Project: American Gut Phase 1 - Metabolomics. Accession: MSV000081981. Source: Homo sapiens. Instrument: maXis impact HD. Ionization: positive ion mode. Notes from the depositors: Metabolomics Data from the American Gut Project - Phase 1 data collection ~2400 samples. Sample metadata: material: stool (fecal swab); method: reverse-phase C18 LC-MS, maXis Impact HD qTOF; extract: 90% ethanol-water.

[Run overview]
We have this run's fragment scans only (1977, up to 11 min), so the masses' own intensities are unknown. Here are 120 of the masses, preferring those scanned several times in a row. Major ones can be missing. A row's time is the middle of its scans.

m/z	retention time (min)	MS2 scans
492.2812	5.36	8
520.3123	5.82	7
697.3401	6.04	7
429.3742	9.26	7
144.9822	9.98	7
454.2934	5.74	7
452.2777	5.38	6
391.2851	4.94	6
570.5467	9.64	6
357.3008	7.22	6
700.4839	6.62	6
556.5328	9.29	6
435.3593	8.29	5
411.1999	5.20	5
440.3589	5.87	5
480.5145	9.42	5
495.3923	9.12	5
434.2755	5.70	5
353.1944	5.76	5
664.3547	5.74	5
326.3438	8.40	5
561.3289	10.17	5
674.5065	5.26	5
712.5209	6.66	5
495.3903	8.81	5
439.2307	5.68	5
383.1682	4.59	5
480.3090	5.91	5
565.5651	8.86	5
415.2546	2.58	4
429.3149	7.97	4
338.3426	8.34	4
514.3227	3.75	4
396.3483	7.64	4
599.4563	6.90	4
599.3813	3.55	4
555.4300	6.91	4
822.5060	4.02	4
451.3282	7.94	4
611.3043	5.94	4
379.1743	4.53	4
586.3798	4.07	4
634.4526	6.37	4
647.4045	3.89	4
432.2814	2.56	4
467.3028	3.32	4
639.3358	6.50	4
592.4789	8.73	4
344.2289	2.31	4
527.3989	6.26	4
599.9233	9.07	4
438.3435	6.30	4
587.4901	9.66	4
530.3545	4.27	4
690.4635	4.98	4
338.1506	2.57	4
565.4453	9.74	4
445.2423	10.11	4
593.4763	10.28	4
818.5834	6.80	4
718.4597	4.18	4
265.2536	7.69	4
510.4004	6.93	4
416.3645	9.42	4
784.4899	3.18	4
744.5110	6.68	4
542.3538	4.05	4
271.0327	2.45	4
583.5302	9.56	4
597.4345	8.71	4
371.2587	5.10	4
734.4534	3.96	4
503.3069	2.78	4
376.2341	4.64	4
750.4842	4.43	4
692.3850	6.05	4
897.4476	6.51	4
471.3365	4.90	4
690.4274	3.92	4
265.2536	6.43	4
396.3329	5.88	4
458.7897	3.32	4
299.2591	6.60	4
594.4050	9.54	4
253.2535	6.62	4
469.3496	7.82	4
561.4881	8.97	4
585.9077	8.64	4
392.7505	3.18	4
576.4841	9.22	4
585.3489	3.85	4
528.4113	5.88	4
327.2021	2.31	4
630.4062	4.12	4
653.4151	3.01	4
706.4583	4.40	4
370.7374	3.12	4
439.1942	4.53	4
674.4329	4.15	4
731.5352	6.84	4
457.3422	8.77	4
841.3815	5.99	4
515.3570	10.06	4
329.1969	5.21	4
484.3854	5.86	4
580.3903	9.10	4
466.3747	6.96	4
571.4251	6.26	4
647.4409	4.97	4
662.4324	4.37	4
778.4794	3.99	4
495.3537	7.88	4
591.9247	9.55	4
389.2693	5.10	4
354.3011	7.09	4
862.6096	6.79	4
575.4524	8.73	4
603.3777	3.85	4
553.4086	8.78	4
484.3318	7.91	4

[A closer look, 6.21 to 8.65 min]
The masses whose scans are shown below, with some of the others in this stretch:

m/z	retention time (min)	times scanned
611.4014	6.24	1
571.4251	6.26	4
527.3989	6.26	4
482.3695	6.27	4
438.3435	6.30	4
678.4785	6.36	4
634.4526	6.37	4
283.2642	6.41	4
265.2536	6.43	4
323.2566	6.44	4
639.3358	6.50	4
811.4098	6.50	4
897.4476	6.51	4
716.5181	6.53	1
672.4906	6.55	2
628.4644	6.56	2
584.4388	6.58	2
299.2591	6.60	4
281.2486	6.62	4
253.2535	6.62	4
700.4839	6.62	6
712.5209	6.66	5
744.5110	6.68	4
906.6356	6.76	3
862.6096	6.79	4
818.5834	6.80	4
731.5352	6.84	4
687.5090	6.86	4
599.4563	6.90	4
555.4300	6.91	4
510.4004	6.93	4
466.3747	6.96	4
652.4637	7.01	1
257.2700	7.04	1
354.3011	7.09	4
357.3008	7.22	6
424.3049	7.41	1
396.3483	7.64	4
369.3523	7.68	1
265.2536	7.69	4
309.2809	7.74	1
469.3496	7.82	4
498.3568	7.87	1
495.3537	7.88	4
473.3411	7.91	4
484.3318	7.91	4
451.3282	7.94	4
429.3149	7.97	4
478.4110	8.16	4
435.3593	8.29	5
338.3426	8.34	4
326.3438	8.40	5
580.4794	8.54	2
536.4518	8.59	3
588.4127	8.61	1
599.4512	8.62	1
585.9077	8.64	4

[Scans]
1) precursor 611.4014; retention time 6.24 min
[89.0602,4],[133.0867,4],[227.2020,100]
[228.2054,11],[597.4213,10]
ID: Fragments: 227.2020 C14H27O2+, 89.0602 C4H9O2+. [M+H]+ of C30H58O12; a weak lead is CCCCCCCCCCCC(=O)OCCOCCOCCOCCOCCOCCOCCOCCOCC(=O)O or something close to it. Estimated probability 0.68.

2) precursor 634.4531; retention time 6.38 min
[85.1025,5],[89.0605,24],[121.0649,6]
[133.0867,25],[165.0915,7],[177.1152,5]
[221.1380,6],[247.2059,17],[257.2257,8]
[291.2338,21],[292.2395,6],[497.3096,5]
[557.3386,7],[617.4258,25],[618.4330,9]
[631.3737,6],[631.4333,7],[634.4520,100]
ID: Peaks explained: 617.4258 C33H61O10+, 89.0605 C4H9O2+. Ion formula C33H64NO10+; adduct and structure open. Estimated probability 1.00.

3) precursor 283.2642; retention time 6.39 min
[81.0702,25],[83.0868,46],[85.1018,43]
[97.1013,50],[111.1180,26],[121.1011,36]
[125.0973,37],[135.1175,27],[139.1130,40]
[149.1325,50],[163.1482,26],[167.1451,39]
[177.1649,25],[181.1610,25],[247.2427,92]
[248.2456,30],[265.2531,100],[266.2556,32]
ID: Fragments: 265.2531 C18H33O+, 247.2427 C18H31+, 149.1325 C11H17+, 97.1013 C7H13+. Ion formula C18H35O2+; adduct and structure open. Estimated probability 1.00.

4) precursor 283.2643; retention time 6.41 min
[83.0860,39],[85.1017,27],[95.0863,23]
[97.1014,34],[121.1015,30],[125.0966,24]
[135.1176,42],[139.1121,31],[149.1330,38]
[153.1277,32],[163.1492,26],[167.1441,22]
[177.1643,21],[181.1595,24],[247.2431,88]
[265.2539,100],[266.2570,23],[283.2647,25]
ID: Ion formula C18H35O2+; adduct and structure open. Estimated probability 1.00.

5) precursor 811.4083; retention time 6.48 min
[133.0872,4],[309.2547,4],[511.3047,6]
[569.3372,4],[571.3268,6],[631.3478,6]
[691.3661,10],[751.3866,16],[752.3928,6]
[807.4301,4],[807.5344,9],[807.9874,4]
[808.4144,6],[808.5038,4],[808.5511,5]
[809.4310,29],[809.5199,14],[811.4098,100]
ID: Mass differences fit C6H12O6 to 631.3478. Tentative composition C39H64NaO16+. This scan alone may not settle the call.

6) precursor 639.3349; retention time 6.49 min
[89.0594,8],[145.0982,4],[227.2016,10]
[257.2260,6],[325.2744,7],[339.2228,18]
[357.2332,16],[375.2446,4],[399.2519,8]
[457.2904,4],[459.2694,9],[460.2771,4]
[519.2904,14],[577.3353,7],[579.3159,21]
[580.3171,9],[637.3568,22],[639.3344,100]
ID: Mass differences fit C2H4O2 to 579.3159. Tentative composition C31H52NaO12+. This scan alone may not settle the call.

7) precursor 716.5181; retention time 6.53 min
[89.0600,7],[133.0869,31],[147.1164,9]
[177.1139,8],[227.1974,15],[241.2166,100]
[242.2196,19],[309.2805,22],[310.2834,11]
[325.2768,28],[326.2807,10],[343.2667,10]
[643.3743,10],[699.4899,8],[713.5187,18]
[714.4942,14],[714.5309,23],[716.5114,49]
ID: Tentative composition C39H75NO8P+. This scan alone may not settle the call. Estimated probability 0.76.

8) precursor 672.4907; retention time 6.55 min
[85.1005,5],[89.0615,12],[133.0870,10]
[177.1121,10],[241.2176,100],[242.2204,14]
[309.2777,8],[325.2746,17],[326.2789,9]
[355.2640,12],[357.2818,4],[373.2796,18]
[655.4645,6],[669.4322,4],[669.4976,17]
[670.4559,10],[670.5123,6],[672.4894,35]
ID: Tentative composition C33H70NO12+. This spectrum alone may not be enough to confirm it. Estimated probability 0.61.
Chance of each structure for C33H66O12 [M+NH4]+: CCCCCCCCCCCCCOCCOCCOCCOCCOCCOCCOCCOCCOCCOCC(=O)O 0.33; not listed 0.67

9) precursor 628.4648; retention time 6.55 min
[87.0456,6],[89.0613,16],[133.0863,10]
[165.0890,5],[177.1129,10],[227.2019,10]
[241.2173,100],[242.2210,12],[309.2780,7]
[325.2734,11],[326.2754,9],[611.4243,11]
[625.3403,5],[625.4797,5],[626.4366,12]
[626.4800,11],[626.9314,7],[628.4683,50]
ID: C31H66NO11+; most likely C31H62O11 as [M+NH4]+. No structure assigned. This scan alone may not settle the call. Estimated probability 0.91.

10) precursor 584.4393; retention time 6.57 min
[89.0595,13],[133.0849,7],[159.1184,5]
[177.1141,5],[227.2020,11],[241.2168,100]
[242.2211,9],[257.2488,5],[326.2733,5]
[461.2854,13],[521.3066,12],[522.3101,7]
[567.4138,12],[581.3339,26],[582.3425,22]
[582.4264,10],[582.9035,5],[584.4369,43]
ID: Mass differences fit NH3 to 567.4138. Tentative composition C29H62NO10+. This spectrum alone may not be enough to confirm it. Estimated probability 0.53.

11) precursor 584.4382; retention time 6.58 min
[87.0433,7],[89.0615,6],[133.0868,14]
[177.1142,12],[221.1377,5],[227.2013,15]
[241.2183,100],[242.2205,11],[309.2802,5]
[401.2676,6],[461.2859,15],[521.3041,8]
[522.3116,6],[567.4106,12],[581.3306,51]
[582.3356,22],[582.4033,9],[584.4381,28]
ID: Tentative composition C29H62NO10+. This spectrum alone may not be enough to confirm it. Estimated probability 0.57.

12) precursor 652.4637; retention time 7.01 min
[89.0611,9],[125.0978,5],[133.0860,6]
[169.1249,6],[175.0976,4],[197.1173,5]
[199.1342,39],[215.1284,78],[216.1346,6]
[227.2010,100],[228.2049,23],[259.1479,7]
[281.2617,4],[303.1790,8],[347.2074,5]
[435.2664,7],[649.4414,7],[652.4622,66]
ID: Small ions: 89.0611 C4H9O2+.

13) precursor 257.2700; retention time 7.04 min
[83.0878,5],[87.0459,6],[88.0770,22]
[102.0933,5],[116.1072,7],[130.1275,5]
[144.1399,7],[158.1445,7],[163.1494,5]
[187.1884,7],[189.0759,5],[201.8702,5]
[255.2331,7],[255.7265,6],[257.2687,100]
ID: No confident match or formula.

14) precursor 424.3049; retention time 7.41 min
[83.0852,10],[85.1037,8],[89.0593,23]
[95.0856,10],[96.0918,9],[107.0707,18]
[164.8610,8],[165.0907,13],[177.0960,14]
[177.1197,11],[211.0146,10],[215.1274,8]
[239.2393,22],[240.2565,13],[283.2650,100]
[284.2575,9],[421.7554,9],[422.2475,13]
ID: Tentative composition C24H42NO5+. This scan alone may not settle the call. Estimated probability 0.81.

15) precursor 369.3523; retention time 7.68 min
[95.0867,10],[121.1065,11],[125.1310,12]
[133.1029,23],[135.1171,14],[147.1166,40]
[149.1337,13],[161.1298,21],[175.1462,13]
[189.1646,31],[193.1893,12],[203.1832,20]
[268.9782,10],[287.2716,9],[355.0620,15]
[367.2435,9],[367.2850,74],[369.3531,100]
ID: Assigned ions: 189.1646 C14H21+, 149.1337 C11H17+, 147.1166 C11H15+, 135.1171 C10H15+. Tentative composition C27H45+.

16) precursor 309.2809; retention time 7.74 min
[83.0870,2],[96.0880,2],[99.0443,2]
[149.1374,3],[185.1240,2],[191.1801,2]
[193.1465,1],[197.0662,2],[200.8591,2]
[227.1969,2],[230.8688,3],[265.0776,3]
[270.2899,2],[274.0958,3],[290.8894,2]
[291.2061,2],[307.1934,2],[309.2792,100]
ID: Tentative composition C20H37O2+. This scan alone may not settle the call.

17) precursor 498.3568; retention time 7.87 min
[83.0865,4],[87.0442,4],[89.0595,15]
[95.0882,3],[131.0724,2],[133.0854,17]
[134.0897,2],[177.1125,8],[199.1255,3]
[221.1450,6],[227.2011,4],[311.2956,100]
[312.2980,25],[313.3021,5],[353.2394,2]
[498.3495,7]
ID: Tentative composition C24H53NO7P+. This scan alone may not settle the call. Estimated probability 0.66.
Chance of each structure for C24H49O7P [M+NH4]+: CCCCCCCCC=CCCCCCCCCOCCOCCOCCOP(=O)(O)O 0.24; not listed 0.76

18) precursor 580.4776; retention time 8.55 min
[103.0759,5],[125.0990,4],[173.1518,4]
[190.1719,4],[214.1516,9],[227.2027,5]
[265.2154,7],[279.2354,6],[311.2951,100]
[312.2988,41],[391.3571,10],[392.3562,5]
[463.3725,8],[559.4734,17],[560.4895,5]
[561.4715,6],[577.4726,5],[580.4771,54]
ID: Tentative composition C31H66NO8+. Estimated probability 0.79.

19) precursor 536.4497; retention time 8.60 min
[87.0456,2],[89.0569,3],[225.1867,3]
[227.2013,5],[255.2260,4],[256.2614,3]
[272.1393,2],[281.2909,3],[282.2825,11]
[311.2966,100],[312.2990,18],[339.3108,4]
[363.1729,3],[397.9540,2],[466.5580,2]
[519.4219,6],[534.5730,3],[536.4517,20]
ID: Tentative composition C29H62NO7+. This scan alone may not settle the call. Some main peaks are unassigned, so the spectrum may be mixed.

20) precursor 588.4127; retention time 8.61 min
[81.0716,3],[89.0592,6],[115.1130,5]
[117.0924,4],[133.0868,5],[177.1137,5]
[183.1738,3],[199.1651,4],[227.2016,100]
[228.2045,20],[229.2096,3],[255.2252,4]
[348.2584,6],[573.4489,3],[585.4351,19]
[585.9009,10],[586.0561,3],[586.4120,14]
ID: Tentative composition C31H58NO9+. This scan alone may not settle the call. Estimated probability 0.71.

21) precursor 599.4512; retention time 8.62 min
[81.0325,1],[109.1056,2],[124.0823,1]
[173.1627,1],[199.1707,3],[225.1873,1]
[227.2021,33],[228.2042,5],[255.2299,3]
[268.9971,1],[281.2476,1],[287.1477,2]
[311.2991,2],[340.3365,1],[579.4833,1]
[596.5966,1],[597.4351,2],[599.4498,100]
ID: Tentative composition C32H64NaO8+. Another ion of the same compound would help confirm this. Estimated probability 0.73.

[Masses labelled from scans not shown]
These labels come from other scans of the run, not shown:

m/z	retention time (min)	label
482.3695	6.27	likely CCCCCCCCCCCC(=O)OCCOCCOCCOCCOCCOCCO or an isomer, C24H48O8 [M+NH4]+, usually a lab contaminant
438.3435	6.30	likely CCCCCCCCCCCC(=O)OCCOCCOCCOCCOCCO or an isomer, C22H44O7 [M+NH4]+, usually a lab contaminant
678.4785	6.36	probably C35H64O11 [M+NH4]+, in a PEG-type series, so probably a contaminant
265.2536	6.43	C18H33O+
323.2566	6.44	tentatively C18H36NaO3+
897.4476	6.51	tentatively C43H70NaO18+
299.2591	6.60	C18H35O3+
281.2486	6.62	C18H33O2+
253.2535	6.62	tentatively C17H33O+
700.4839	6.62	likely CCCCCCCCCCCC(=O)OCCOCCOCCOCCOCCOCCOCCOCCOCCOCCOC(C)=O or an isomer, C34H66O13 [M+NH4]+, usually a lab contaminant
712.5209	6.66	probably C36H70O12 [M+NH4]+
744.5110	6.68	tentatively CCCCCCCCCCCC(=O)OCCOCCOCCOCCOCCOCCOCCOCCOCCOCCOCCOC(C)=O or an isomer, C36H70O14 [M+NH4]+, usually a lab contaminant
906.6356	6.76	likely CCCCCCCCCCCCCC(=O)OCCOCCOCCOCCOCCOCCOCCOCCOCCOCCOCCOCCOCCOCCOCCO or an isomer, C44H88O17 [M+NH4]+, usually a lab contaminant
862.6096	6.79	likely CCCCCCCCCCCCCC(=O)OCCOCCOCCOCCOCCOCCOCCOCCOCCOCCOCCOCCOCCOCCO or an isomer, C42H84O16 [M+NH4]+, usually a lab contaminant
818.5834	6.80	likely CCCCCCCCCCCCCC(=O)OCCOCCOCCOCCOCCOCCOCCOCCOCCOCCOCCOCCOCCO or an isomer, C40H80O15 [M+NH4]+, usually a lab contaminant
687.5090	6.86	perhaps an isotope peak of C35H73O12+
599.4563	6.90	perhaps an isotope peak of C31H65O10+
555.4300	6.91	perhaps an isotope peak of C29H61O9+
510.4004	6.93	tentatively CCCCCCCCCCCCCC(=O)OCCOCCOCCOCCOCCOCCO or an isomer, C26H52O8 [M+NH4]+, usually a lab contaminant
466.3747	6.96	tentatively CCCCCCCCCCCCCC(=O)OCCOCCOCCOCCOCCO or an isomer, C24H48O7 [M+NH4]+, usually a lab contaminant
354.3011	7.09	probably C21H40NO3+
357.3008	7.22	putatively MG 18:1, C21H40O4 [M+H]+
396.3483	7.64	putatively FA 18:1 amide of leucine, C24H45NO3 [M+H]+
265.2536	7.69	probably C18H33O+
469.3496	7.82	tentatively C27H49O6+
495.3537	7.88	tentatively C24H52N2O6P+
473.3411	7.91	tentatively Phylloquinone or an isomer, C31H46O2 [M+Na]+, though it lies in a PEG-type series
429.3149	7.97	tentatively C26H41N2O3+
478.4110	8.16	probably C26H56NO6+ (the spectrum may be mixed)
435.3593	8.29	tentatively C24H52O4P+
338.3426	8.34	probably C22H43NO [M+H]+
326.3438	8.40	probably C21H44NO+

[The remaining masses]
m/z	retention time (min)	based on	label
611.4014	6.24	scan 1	tentatively CCCCCCCCCCCC(=O)OCCOCCOCCOCCOCCOCCOCCOCCOCC(=O)O or an isomer, C30H58O12 [M+H]+, usually a lab contaminant
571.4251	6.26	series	probably a PEG-type polymer or detergent, in a series 44.026 Da apart in neutral mass
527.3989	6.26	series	probably a PEG-type polymer or detergent, in a series 44.026 Da apart in neutral mass
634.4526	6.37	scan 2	C33H64NO10+, in a PEG-type series, so probably a contaminant
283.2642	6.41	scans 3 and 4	C18H35O2+
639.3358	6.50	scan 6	tentatively C31H52NaO12+
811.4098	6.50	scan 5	tentatively C39H64NaO16+
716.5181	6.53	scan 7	tentatively C39H75NO8P+
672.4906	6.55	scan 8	tentatively C33H70NO12+
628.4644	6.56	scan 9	probably C31H62O11 [M+NH4]+
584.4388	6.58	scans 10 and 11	tentatively C29H62NO10+
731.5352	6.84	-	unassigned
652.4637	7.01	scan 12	unassigned
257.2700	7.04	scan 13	unassigned
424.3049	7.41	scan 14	tentatively C24H42NO5+
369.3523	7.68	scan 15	tentatively C27H45+
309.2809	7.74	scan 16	tentatively C20H37O2+
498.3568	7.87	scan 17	tentatively C24H53NO7P+
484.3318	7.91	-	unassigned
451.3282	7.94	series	probably a PEG-type polymer or detergent, in a series 44.026 Da apart in neutral mass
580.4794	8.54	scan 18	tentatively C31H66NO8+
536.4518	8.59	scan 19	tentatively C29H62NO7+ (the spectrum may be mixed)
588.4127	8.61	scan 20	tentatively C31H58NO9+
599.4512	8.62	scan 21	tentatively C32H64NaO8+
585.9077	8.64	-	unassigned